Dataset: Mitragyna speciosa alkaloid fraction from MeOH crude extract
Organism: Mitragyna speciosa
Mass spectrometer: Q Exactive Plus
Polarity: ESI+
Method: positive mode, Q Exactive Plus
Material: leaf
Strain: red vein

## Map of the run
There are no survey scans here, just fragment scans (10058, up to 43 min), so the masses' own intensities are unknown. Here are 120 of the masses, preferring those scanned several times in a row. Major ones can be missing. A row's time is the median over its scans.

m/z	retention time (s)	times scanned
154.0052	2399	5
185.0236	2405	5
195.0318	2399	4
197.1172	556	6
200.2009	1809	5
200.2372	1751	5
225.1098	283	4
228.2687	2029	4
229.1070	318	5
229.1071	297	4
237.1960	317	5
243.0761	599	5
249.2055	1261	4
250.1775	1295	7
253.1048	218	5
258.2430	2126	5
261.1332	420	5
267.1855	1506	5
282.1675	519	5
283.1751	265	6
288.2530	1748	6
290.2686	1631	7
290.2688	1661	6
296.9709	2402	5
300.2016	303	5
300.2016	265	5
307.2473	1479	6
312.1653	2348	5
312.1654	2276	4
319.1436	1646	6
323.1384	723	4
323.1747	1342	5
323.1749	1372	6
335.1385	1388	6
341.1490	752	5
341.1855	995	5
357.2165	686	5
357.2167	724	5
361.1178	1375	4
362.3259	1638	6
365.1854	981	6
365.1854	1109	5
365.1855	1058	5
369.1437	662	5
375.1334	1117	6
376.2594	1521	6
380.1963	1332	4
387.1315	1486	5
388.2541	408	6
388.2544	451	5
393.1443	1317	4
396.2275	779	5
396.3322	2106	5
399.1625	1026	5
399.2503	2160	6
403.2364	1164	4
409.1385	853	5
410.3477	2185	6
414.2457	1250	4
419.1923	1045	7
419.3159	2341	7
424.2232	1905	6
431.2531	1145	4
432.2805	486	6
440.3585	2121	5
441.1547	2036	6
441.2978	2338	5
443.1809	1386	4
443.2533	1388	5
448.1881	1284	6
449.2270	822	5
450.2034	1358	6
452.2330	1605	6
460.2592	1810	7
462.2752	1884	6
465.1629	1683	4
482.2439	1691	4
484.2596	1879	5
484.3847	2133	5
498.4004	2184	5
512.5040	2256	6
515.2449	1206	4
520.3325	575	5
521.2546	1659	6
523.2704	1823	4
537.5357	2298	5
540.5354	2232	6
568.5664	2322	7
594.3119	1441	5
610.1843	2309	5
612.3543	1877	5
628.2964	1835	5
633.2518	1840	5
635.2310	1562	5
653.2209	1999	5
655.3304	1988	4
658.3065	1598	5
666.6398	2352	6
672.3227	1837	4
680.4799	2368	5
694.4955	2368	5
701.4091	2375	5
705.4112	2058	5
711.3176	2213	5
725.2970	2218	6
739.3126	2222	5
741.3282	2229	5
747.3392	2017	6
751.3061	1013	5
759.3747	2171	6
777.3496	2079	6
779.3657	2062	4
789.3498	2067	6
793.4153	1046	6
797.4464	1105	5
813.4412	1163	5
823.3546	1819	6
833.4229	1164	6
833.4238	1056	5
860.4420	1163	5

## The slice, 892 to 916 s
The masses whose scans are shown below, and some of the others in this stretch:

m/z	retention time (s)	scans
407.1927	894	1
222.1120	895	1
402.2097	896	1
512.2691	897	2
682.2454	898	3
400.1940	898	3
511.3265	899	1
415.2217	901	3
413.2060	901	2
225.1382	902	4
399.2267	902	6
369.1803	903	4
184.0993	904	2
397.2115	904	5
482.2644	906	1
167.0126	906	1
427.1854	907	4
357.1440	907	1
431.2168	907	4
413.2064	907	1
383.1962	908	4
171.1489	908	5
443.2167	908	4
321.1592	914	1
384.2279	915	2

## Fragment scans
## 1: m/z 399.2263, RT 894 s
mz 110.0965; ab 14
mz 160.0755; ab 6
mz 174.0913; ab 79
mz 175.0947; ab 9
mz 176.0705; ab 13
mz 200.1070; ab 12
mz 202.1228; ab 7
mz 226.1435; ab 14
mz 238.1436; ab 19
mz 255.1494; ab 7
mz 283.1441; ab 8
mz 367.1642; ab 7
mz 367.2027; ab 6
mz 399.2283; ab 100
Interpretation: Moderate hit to Mitragynine, CCC1CN2CCc3c([nH]c4cccc(OC)c34)C2CC1C(=COC)C(=O)OC; C23H30N2O4 as [M+H]+. The formula is firmer than the structure. Class: Corynanthean-type alkaloids.
Assigned peaks: 399.2283: C23H31N2O4+ precursor; 367.2027: C22H27N2O3+; 255.1494: C16H19N2O+; 238.1436: C13H20NO3+; 226.1435: C12H20NO3+; 202.1228: C13H16NO+; 200.1070: C13H14NO+; 174.0913: C11H12NO+; 160.0755: C10H10NO+; 110.0965: C7H12N+

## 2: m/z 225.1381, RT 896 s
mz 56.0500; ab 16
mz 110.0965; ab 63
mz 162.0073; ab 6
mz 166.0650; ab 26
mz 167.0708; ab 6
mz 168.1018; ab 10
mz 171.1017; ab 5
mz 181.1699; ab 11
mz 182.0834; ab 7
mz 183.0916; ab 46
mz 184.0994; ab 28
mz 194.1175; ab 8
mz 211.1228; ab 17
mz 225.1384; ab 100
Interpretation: Tentative composition C15H17N2+. This spectrum alone may not be enough to confirm it. (p = 0.84).
Assigned peaks: 225.1384: C15H17N2+ precursor; 211.1228: C14H15N2+; 184.0994: C12H12N2+•; 183.0916: C12H11N2+; 182.0834: C12H10N2+•; 166.0650: C12H8N+; 110.0965: C7H12N+; 56.0500: C3H6N+

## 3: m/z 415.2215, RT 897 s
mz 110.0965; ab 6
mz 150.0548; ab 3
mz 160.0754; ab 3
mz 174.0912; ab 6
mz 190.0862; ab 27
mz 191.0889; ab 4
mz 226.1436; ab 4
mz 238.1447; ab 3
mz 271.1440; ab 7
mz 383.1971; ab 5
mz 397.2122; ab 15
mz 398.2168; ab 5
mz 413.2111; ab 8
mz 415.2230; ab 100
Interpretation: [M+H]+ of C23H30N2O5: 7-Hydroxymitragynine, CCC1CN2CCC3(O)C(=Nc4cccc(OC)c43)C2CC1C(=COC)C(=O)OC, or an isomer much like it. (p = 0.95).
Assigned peaks: 415.2230: C23H31N2O5+ precursor; 397.2122: C23H29N2O4+; 383.1971: C22H27N2O4+; 271.1440: C16H19N2O2+; 238.1447: C13H20NO3+; 226.1436: C12H20NO3+; 190.0862: C11H12NO2+; 174.0912: C11H12NO+; 160.0754: C10H10NO+; 150.0548: C8H8NO2+; 110.0965: C7H12N+

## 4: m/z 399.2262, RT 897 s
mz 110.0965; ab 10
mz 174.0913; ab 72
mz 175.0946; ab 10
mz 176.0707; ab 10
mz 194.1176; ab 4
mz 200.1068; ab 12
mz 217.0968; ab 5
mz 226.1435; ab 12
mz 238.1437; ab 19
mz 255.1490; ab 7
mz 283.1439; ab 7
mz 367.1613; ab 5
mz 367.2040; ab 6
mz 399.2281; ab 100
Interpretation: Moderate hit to Mitragynine, CCC1CN2CCc3c([nH]c4cccc(OC)c34)C2CC1C(=COC)C(=O)OC; C23H30N2O4 as [M+H]+. The formula is firmer than the structure. Compound class: Alkaloids and derivatives > Corynanthean-type alkaloids.
Assigned peaks: 399.2281: C23H31N2O4+ precursor; 367.2040: C22H27N2O3+; 255.1490: C16H19N2O+; 238.1437: C13H20NO3+; 226.1435: C12H20NO3+; 200.1068: C13H14NO+; 194.1176: C11H16NO2+; 174.0913: C11H12NO+; 110.0965: C7H12N+

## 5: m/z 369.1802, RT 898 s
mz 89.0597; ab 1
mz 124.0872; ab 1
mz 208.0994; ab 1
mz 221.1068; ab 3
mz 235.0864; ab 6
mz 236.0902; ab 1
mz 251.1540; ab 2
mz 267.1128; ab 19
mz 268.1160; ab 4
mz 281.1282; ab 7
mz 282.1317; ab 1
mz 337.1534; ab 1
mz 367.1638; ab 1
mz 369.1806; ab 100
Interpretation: Composition C21H25N2O4+; not identified further. May be an in-source fragment. (p = 0.99).
Assigned peaks: 369.1806: C21H25N2O4+ precursor; 337.1534: C20H21N2O3+; 281.1282: C17H17N2O2+; 267.1128: C16H15N2O2+; 251.1540: C17H19N2+; 235.0864: C15H11N2O+; 221.1068: C15H13N2+

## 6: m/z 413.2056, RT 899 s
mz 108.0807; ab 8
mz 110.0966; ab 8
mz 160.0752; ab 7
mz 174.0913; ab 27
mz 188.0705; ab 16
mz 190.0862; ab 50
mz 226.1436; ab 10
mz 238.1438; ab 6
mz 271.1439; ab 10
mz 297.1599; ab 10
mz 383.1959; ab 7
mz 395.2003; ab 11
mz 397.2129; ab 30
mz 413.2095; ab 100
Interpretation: C23H29N2O5+; most likely C23H28N2O5 as [M+H]+. No structure assigned. (p = 0.96).
Assigned peaks: 413.2095: C23H29N2O5+ precursor; 383.1959: C22H27N2O4+; 297.1599: C18H21N2O2+; 271.1439: C16H19N2O2+; 238.1438: C13H20NO3+; 226.1436: C12H20NO3+; 190.0862: C11H12NO2+; 188.0705: C11H10NO2+; 174.0913: C11H12NO+; 160.0752: C10H10NO+; 110.0966: C7H12N+; 108.0807: C7H10N+

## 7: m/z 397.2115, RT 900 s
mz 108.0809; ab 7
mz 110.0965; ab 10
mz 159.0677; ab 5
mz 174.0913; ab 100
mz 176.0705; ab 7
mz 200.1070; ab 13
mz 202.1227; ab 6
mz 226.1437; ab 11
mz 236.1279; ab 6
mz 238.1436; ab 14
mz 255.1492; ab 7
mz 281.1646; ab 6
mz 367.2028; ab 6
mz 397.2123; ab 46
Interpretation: C23H29N2O4+; most likely C23H28N2O4 as [M+H]+. No structure assigned. (p = 0.91).
Assigned peaks: 397.2123: C23H29N2O4+ precursor; 367.2028: C22H27N2O3+; 281.1646: C18H21N2O+; 255.1492: C16H19N2O+; 238.1436: C13H20NO3+; 236.1279: C13H18NO3+; 226.1437: C12H20NO3+; 202.1227: C13H16NO+; 200.1070: C13H14NO+; 176.0705: C10H10NO2+; 174.0913: C11H12NO+; 110.0965: C7H12N+; 108.0809: C7H10N+
Structure candidates for C23H28N2O4 [M+H]+, most likely first: Paynantheine, C=CC1CN2CCc3c([nH]c4cccc(OC)c34)C2CC1C(=COC)C(=O)OC (31%); something else (69%)

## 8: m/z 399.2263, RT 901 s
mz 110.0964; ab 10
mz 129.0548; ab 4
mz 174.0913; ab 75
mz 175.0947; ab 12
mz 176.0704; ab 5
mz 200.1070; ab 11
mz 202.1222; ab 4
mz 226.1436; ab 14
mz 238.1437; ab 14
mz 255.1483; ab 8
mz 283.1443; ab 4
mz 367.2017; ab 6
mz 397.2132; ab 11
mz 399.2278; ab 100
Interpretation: [M+H]+ of C23H30N2O4. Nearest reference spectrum Mitragynine, CCC1CN2CCc3c([nH]c4cccc(OC)c34)C2CC1C(=COC)C(=O)OC; the fit is partial, so an isomer is as likely. Belongs to Alkaloids and derivatives / Corynanthean-type alkaloids.
Assigned peaks: 399.2278: C23H31N2O4+ precursor; 367.2017: C22H27N2O3+; 255.1483: C16H19N2O+; 238.1437: C13H20NO3+; 226.1436: C12H20NO3+; 202.1222: C13H16NO+; 200.1070: C13H14NO+; 174.0913: C11H12NO+; 129.0548: C6H9O3+; 110.0964: C7H12N+

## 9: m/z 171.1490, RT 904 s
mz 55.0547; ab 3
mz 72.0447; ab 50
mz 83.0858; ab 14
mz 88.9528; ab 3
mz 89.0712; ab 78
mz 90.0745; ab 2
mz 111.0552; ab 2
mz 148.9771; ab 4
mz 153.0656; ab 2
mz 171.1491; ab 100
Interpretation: C9H19N2O+; most likely C9H18N2O as [M+H]+. No structure assigned. (p = 0.90).
Assigned peaks: 171.1491: C9H19N2O+ precursor; 89.0712: C3H9N2O+; 83.0858: C6H11+; 72.0447: C3H6NO+; 55.0547: C4H7+
Structure candidates for C9H18N2O [M+H]+, most likely first: 3-Cyclohexyl-1,1-dimethylurea, CN(C)C(=O)NC1CCCCC1 (14%); something else (86%)

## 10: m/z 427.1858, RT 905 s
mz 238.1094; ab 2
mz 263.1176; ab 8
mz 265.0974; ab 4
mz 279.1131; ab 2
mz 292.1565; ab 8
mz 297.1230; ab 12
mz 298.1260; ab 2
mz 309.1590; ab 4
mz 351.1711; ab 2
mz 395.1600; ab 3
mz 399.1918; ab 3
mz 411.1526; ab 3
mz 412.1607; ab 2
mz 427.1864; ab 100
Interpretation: C23H27N2O6+; most likely C23H26N2O6 as [M+H]+. No structure assigned. (p = 0.87).
Assigned peaks: 427.1864: C23H27N2O6+ precursor; 412.1607: C22H24N2O6+•; 399.1918: C22H27N2O5+; 395.1600: C22H23N2O5+; 351.1711: C21H23N2O3+; 309.1590: C19H21N2O2+; 297.1230: C17H17N2O3+; 292.1565: C19H20N2O+•; 279.1131: C17H15N2O2+; 265.0974: C16H13N2O2+; 263.1176: C17H15N2O+; 238.1094: C15H14N2O+•

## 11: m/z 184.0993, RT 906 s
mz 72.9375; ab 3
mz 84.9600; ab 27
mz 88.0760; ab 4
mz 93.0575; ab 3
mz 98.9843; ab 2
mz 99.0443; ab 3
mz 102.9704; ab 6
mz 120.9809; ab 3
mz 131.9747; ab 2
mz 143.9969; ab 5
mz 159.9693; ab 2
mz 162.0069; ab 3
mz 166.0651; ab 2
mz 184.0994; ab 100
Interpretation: Unknown.

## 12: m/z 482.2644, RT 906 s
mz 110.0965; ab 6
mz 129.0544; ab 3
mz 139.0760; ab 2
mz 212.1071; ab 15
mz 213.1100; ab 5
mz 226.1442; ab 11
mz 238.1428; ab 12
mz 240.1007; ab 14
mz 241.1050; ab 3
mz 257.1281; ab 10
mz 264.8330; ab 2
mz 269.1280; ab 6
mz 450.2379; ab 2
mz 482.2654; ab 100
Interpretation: Formula candidates: C27H36N3O5+, score 0.21. Precursor loses CH4O to 450.2379. Low-mass fragments fit 110.0965 C7H12N+.

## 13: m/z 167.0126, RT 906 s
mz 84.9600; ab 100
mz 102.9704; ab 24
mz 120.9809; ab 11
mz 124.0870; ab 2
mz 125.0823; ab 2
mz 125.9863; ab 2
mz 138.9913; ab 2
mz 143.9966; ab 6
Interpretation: Reads as inorganic or metal-containing ion. (p = 0.80)

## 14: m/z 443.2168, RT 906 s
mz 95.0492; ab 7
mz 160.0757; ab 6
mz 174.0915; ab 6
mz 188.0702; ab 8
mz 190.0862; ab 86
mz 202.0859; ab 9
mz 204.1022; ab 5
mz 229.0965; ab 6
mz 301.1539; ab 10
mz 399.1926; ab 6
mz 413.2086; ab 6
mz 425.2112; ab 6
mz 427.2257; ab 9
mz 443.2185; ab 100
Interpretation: Composition C24H31N2O6+; not identified further. (p = 0.97).
Assigned peaks: 443.2185: C24H31N2O6+ precursor; 413.2086: C23H29N2O5+; 399.1926: C22H27N2O5+; 301.1539: C17H21N2O3+; 229.0965: C13H13N2O2+; 204.1022: C12H14NO2+; 202.0859: C12H12NO2+; 190.0862: C11H12NO2+; 188.0702: C11H10NO2+; 174.0915: C11H12NO+; 160.0757: C10H10NO+; 95.0492: C6H7O+

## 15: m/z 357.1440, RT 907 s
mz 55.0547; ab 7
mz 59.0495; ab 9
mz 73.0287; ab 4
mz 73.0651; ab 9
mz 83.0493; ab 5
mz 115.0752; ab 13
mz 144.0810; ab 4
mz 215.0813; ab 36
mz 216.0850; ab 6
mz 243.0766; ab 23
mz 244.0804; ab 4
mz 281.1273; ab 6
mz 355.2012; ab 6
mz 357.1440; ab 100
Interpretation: Formula candidates: C19H21N2O5+, score 0.56. Top candidate: [M+H]+ of C19H20N2O5. If C19H21N2O5+: fragment formulas: 281.1273 C17H17N2O2+, 243.0766 C13H11N2O3+, 215.0813 C12H11N2O2+, 144.0810 C10H10N+, 115.0752 C6H11O2+, 83.0493 C5H7O+, 73.0651 C4H9O+, 73.0287 C3H5O2+, 59.0495 C3H7O+, 55.0547 C4H7+.

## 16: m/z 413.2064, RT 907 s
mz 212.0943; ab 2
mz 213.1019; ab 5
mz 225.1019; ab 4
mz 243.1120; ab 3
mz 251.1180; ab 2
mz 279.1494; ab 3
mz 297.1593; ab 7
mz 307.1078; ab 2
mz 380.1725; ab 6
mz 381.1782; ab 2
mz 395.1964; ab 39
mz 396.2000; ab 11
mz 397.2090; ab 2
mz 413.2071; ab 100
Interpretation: C23H29N2O5+; most likely C23H28N2O5 as [M+H]+. No structure assigned. (p = 0.94).
Assigned peaks: 413.2071: C23H29N2O5+ precursor; 395.1964: C23H27N2O4+; 380.1725: C22H24N2O4+•; 297.1593: C18H21N2O2+; 279.1494: C18H19N2O+; 251.1180: C16H15N2O+; 243.1120: C14H15N2O2+; 225.1019: C14H13N2O+; 213.1019: C13H13N2O+

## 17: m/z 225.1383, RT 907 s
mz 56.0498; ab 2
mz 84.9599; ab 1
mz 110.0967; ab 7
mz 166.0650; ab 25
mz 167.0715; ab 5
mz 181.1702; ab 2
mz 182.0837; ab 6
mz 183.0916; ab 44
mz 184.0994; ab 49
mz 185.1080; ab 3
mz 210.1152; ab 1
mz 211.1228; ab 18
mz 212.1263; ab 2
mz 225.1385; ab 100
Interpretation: Tentative composition C15H17N2+. This spectrum alone may not be enough to confirm it. (p = 0.84).
Assigned peaks: 225.1385: C15H17N2+ precursor; 211.1228: C14H15N2+; 185.1080: C12H13N2+; 184.0994: C12H12N2+•; 183.0916: C12H11N2+; 182.0837: C12H10N2+•; 166.0650: C12H8N+; 110.0967: C7H12N+

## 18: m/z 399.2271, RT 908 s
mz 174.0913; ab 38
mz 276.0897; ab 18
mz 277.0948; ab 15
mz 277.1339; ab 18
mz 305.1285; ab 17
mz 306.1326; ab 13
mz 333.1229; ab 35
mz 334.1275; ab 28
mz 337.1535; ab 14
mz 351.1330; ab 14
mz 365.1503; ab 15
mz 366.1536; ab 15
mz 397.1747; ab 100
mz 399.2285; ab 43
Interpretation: Composition C23H31N2O4+; not identified further. Some main peaks are unassigned, so the spectrum may be mixed.

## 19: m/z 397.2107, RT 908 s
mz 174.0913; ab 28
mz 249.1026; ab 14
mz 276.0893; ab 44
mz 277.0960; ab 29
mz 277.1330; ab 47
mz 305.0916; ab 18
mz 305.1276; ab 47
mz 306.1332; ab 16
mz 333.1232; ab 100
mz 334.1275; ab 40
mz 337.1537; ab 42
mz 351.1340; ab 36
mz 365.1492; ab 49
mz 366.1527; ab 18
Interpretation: Tentative composition C23H29N2O4+. This scan alone may not settle the call.

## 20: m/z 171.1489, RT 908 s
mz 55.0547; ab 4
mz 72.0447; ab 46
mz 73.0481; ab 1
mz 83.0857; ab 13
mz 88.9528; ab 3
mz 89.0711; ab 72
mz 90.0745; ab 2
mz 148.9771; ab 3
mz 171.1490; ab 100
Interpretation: C9H19N2O+; most likely C9H18N2O as [M+H]+. No structure assigned. (p = 0.90).
Assigned peaks: 171.1490: C9H19N2O+ precursor; 89.0711: C3H9N2O+; 83.0857: C6H11+; 72.0447: C3H6NO+; 55.0547: C4H7+
Structure candidates for C9H18N2O [M+H]+, most likely first: 3-Cyclohexyl-1,1-dimethylurea, CN(C)C(=O)NC1CCCCC1 (14%); something else (86%)

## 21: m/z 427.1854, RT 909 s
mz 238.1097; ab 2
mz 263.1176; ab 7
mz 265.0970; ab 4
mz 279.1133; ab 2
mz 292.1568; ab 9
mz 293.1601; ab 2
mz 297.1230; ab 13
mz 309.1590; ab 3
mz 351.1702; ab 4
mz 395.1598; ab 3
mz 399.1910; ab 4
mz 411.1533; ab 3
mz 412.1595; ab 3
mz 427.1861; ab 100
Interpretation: C23H27N2O6+; most likely C23H26N2O6 as [M+H]+. No structure assigned. (p = 0.87).
Assigned peaks: 427.1861: C23H27N2O6+ precursor; 411.1533: C22H23N2O6+; 399.1910: C22H27N2O5+; 395.1598: C22H23N2O5+; 351.1702: C21H23N2O3+; 309.1590: C19H21N2O2+; 297.1230: C17H17N2O3+; 292.1568: C19H20N2O+•; 279.1133: C17H15N2O2+; 265.0970: C16H13N2O2+; 263.1176: C17H15N2O+; 238.1097: C15H14N2O+•

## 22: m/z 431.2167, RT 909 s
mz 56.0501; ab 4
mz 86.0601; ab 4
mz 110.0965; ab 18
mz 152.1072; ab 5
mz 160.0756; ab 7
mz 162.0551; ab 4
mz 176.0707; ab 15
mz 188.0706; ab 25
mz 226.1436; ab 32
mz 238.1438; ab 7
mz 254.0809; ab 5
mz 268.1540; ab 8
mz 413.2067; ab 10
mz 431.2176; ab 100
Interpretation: C23H31N2O6+; most likely C23H30N2O6 as [M+H]+. No structure assigned. (p = 0.94).
Assigned peaks: 431.2176: C23H31N2O6+ precursor; 413.2067: C23H29N2O5+; 268.1540: C14H22NO4+; 254.0809: C15H12NO3+; 238.1438: C13H20NO3+; 226.1436: C12H20NO3+; 188.0706: C11H10NO2+; 176.0707: C10H10NO2+; 162.0551: C9H8NO2+; 160.0756: C10H10NO+; 152.1072: C9H14NO+; 110.0965: C7H12N+; 86.0601: C4H8NO+; 56.0501: C3H6N+

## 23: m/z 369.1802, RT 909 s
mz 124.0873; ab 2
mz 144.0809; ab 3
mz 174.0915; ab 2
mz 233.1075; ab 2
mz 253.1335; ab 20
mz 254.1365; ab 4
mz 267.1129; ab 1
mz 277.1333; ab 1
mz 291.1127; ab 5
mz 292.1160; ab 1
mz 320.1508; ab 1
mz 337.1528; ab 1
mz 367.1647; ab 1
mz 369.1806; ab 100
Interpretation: C21H25N2O4+; most likely C21H24N2O4 as [M+H]+. No structure assigned. (p = 0.95).
Assigned peaks: 369.1806: C21H25N2O4+ precursor; 337.1528: C20H21N2O3+; 291.1127: C18H15N2O2+; 277.1333: C18H17N2O+; 267.1129: C16H15N2O2+; 253.1335: C16H17N2O+; 233.1075: C16H13N2+; 174.0915: C11H12NO+; 144.0809: C10H10N+

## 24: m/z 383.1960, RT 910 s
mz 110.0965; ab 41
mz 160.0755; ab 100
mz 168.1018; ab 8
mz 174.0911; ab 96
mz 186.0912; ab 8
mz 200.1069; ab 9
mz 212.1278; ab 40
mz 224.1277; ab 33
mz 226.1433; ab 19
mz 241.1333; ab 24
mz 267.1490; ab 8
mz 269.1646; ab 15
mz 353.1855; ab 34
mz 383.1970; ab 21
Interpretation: Composition C22H27N2O4+; not identified further. (p = 0.99).
Assigned peaks: 383.1970: C22H27N2O4+ precursor; 353.1855: C21H25N2O3+; 269.1646: C17H21N2O+; 267.1490: C17H19N2O+; 241.1333: C15H17N2O+; 226.1433: C12H20NO3+; 224.1277: C12H18NO3+; 212.1278: C11H18NO3+; 200.1069: C13H14NO+; 186.0912: C12H12NO+; 174.0911: C11H12NO+; 168.1018: C9H14NO2+; 160.0755: C10H10NO+; 110.0965: C7H12N+

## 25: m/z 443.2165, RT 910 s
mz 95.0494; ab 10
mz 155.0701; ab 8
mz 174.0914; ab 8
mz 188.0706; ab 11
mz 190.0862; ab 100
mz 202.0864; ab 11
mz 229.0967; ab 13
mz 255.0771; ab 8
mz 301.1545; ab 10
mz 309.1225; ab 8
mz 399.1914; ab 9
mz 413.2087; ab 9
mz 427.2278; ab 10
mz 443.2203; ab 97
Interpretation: Composition C24H31N2O6+; not identified further. (p = 0.97).
Assigned peaks: 443.2203: C24H31N2O6+ precursor; 413.2087: C23H29N2O5+; 399.1914: C22H27N2O5+; 309.1225: C18H17N2O3+; 301.1545: C17H21N2O3+; 255.0771: C14H11N2O3+; 229.0967: C13H13N2O2+; 202.0864: C12H12NO2+; 190.0862: C11H12NO2+; 188.0706: C11H10NO2+; 174.0914: C11H12NO+; 155.0701: C8H11O3+; 95.0494: C6H7O+

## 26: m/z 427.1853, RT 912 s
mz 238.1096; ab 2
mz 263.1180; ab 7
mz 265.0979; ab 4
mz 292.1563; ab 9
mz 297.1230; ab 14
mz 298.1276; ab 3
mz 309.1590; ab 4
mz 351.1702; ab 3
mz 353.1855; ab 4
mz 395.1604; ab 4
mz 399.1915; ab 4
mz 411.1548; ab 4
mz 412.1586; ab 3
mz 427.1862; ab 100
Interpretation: C23H27N2O6+; most likely C23H26N2O6 as [M+H]+. No structure assigned. (p = 0.87).
Assigned peaks: 427.1862: C23H27N2O6+ precursor; 411.1548: C22H23N2O6+; 399.1915: C22H27N2O5+; 395.1604: C22H23N2O5+; 353.1855: C21H25N2O3+; 351.1702: C21H23N2O3+; 309.1590: C19H21N2O2+; 297.1230: C17H17N2O3+; 265.0979: C16H13N2O2+; 263.1180: C17H15N2O+; 238.1096: C15H14N2O+•

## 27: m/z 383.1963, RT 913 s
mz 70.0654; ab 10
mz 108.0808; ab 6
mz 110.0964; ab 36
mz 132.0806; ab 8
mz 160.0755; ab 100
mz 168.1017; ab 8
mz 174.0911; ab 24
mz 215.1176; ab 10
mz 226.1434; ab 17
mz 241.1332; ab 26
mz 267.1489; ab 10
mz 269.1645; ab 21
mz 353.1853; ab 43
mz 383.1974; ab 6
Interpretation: C22H27N2O4+; most likely C22H26N2O4 as [M+H]+. No structure assigned. (p = 0.96).
Assigned peaks: 383.1974: C22H27N2O4+ precursor; 353.1853: C21H25N2O3+; 269.1645: C17H21N2O+; 267.1489: C17H19N2O+; 241.1332: C15H17N2O+; 226.1434: C12H20NO3+; 215.1176: C13H15N2O+; 174.0911: C11H12NO+; 168.1017: C9H14NO2+; 160.0755: C10H10NO+; 132.0806: C9H10N+; 110.0964: C7H12N+; 108.0808: C7H10N+; 70.0654: C4H8N+

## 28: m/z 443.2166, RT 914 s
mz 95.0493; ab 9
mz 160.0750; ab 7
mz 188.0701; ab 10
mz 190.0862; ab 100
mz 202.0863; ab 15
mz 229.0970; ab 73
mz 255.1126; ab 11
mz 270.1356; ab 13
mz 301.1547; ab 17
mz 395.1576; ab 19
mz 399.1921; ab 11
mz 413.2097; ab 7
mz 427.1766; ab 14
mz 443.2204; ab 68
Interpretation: Composition C24H31N2O6+; not identified further. (p = 0.97).
Assigned peaks: 443.2204: C24H31N2O6+ precursor; 413.2097: C23H29N2O5+; 399.1921: C22H27N2O5+; 301.1547: C17H21N2O3+; 270.1356: C16H18N2O2+•; 255.1126: C15H15N2O2+; 229.0970: C13H13N2O2+; 202.0863: C12H12NO2+; 190.0862: C11H12NO2+; 188.0701: C11H10NO2+; 160.0750: C10H10NO+; 95.0493: C6H7O+

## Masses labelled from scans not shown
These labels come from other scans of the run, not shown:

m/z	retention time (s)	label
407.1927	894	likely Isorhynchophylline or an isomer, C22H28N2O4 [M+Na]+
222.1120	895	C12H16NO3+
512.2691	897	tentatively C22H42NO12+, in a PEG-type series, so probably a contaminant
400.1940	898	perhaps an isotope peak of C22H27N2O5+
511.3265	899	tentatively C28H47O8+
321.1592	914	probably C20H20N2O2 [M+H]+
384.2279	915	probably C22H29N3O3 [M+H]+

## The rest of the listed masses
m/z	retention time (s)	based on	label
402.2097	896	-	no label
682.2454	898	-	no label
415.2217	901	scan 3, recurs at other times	7-Hydroxymitragynine or an isomer, C23H30N2O5 [M+H]+ (perhaps background, or a peak's tail)
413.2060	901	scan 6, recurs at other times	probably C23H28N2O5 [M+H]+ (perhaps background, or a peak's tail)
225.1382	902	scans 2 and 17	tentatively C15H17N2+
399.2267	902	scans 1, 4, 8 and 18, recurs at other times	tentatively Mitragynine or an isomer, C23H30N2O4 [M+H]+ (perhaps background, or a peak's tail)
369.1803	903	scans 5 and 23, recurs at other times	probably C21H24N2O4 [M+H]+ (perhaps background, or a peak's tail)
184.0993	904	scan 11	no label
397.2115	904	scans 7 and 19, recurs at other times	probably C23H28N2O4 [M+H]+ (perhaps background, or a peak's tail)
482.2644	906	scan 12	no label
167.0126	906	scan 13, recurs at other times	probably an inorganic or metal-containing ion (perhaps background, or a peak's tail)
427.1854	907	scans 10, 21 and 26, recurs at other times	probably C23H26N2O6 [M+H]+ (perhaps background, or a peak's tail)
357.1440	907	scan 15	no label
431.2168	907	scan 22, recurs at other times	probably C23H30N2O6 [M+H]+ (perhaps background, or a peak's tail)
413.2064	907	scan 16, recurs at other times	probably C23H28N2O5 [M+H]+ (perhaps background, or a peak's tail)
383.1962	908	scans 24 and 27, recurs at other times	probably C22H26N2O4 [M+H]+ (perhaps background, or a peak's tail)
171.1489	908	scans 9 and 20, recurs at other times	probably C9H18N2O [M+H]+ (perhaps background, or a peak's tail)
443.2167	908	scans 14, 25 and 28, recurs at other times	C24H31N2O6+ (perhaps background, or a peak's tail)